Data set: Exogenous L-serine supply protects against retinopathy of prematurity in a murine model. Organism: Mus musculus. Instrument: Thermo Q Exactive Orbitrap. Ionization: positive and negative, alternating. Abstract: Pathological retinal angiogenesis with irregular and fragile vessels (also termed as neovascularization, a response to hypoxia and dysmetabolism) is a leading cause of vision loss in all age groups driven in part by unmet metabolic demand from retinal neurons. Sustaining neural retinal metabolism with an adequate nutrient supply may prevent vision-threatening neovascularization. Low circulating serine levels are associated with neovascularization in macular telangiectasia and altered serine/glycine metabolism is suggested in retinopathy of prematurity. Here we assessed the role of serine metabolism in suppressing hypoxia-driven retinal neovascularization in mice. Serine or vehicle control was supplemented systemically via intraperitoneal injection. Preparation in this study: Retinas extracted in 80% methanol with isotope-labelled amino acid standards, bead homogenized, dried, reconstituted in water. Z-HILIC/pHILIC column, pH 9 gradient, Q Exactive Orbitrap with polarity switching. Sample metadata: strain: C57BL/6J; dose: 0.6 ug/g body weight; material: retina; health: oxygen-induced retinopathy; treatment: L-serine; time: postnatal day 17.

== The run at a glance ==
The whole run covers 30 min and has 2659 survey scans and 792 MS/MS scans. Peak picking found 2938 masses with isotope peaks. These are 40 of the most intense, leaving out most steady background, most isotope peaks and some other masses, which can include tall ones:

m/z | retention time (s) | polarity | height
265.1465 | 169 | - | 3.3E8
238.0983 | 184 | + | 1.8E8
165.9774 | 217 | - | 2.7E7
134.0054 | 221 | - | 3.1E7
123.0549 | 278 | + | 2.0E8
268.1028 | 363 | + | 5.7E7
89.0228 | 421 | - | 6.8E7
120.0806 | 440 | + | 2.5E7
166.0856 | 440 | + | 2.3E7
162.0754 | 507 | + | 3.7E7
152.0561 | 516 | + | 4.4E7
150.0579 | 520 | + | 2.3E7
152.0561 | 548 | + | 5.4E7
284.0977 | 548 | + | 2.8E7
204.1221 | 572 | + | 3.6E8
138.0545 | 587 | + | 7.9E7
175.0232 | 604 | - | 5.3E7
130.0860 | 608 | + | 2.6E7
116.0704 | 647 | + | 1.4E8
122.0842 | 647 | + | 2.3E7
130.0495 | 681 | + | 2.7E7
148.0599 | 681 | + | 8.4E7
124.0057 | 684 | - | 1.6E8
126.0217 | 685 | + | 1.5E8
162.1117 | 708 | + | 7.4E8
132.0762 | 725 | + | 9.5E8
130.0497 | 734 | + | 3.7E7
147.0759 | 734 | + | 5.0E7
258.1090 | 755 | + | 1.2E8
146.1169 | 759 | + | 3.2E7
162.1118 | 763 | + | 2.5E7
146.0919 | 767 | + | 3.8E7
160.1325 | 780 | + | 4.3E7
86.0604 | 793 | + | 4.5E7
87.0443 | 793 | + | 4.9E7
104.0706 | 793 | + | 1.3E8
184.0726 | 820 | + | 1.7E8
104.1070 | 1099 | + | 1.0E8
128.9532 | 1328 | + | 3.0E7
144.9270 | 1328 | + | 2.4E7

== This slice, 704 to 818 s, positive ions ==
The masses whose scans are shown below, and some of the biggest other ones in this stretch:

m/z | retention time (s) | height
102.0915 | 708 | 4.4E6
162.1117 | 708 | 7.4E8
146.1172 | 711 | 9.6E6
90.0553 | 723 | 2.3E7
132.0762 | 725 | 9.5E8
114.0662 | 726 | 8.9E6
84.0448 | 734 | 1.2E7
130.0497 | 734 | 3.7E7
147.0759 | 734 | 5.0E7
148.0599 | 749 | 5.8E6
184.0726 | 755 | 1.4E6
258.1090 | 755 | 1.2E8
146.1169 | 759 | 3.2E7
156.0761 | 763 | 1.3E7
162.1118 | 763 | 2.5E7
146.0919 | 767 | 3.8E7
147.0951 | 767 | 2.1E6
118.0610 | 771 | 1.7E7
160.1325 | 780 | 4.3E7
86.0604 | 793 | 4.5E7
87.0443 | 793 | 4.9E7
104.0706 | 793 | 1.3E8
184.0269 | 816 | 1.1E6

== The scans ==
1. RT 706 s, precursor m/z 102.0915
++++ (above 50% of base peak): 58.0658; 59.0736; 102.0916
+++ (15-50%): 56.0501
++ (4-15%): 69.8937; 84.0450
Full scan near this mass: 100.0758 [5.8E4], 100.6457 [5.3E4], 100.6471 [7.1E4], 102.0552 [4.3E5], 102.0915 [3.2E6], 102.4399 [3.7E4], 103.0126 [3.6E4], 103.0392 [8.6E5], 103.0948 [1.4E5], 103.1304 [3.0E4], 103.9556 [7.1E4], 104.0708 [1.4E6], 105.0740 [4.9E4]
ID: Losses from the precursor: C2H6O to 56.0501.

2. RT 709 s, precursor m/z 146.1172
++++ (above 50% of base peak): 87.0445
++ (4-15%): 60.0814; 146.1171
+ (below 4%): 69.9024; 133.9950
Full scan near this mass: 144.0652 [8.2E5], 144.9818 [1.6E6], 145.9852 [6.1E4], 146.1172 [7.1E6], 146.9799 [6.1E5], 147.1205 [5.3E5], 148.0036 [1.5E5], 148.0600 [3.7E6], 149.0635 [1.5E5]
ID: Likely Acetylcholine, CC(=O)OCC[N+](C)(C)C (C7H16NO2, [M]+). Class: Organonitrogen compounds.
Candidates for C7H16NO2 [M]+, with the chance of each:
Acetylcholine, CC(=O)OCC[N+](C)(C)C: 0.71
Deoxycarnitine, C[N+](C)(C)CCCC(=O)O: 0.05
something else: 0.24
Assigned peaks:
60.0814 C3H10N+ protonated trimethylamine
87.0445 C4H7O2+ loss of C3H9N
146.1171 C7H16NO2+ precursor

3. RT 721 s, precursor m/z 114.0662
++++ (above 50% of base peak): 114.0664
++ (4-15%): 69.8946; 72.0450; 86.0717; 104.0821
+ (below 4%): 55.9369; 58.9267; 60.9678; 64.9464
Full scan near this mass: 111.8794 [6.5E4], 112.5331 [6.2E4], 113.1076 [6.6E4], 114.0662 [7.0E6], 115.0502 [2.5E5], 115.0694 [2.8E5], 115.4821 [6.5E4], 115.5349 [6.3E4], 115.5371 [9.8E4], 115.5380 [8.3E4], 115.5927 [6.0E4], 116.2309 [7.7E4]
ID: Best ion formula, uncertain: C4H8N3O+.

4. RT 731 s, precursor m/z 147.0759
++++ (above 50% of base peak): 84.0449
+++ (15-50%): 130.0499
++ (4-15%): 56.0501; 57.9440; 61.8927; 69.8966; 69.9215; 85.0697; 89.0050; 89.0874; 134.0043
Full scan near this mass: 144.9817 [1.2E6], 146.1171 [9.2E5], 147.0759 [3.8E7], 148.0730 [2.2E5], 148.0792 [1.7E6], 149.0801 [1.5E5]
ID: Likely Glutamine, NC(=O)CCC(N)C(=O)O (C5H10N2O3, [M+H]+). Class: Carboxylic acids and derivatives.
Candidates for C5H10N2O3 [M+H]+, with the chance of each:
Glutamine, NC(=O)CCC(N)C(=O)O: 0.73
[(1R)-1,4-diamino-4-oxobutyl] formate, NC(=O)CCC(N)OC=O: 0.04
4-amino-4-formamidobutanoic acid, NC(CCC(=O)O)NC=O: 0.03
something else: 0.20
Assigned peaks:
56.0501 C3H6N+ loss of C2H5NO3
84.0449 C4H6NO+ loss of CH5NO2
130.0499 C5H8NO3+ loss of NH3

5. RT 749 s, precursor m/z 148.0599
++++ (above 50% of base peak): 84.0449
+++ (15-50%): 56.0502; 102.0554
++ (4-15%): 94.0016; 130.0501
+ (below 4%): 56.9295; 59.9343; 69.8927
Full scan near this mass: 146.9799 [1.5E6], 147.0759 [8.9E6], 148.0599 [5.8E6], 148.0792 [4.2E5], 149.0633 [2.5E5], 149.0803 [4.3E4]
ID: Likely glutamic acid, NC(CCC(=O)O)C(=O)O or a close isomer (C5H9NO4, [M+H]+). Class: Carboxylic acids and derivatives.
Candidates for C5H9NO4 [M+H]+, with the chance of each:
glutamic acid, NC(CCC(=O)O)C(=O)O: 0.46
something else: 0.54
Assigned peaks:
56.0502 C3H6N+ loss of C2H4O4
84.0449 C4H6NO+ loss of CH2O2 + H2O
102.0554 C4H8NO2+ loss of CH2O2
130.0501 C5H8NO3+ loss of H2O

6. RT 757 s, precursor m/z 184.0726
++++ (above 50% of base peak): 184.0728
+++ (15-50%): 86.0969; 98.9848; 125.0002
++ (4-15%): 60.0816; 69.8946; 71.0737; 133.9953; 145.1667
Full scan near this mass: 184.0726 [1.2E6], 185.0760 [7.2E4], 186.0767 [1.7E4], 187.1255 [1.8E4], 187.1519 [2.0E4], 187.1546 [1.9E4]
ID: Ion formula C5H15NO4P+; adduct and structure open.
Candidates for C5H14NO4P [M]+, with the chance of each:
Phosphocholine, C[N+](C)(C)CCOP(=O)([O-])O: 0.47
something else: 0.53
Assigned peaks:
60.0816 C3H10N+
86.0969 C5H12N+ loss of H3PO4
98.9848 H4O4P+ loss of C5H11N
125.0002 C2H6O4P+ loss of C3H9N
184.0728 C5H15NO4P+ precursor

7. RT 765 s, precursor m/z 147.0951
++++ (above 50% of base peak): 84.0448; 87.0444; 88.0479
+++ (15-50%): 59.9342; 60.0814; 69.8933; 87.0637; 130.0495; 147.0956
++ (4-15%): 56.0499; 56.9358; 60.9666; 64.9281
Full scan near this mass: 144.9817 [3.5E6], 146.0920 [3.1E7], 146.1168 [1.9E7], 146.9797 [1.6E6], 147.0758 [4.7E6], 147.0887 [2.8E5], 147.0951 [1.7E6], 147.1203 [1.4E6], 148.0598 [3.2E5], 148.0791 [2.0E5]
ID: Not annotated. The spectrum may be mixed.

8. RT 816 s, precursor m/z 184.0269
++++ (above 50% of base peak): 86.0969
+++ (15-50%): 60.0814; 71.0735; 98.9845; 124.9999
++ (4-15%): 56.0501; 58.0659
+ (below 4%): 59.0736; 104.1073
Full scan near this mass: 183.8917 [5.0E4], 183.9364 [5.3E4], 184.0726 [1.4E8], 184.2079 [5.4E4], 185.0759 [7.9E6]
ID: Unknown. The spectrum may be mixed.

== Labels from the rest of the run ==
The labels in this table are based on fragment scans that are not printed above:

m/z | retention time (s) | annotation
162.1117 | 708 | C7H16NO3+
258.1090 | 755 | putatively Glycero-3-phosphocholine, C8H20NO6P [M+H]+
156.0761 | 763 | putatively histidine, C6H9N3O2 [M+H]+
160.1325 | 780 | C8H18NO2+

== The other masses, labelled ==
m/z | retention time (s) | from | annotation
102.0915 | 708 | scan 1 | unknown
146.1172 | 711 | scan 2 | likely Acetylcholine, C7H16NO2 [M]+
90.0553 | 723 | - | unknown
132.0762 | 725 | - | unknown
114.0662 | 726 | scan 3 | tentatively C4H8N3O+
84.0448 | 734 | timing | probably an in-source fragment of the molecule that gives 147.0759 (likely Glutamine)
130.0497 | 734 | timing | probably [M+H-NH3]+ of the molecule that gives 147.0759 (likely Glutamine)
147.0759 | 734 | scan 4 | likely Glutamine, C5H10N2O3 [M+H]+
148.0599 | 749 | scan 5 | likely glutamic acid or an isomer, C5H9NO4 [M+H]+
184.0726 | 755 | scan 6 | C5H15NO4P+
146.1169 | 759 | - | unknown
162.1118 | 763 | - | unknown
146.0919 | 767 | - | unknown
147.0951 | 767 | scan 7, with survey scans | probably an isotope peak of 146.0919
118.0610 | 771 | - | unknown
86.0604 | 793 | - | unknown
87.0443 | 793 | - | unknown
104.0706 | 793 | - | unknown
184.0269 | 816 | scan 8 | unknown

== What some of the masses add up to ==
- At 734 s, 3 masses probably come from one molecule, likely Glutamine (C5H10N2O3): 147.0759 [M+H]+, 130.0497 [M+H-NH3]+ and 84.0448 fragment.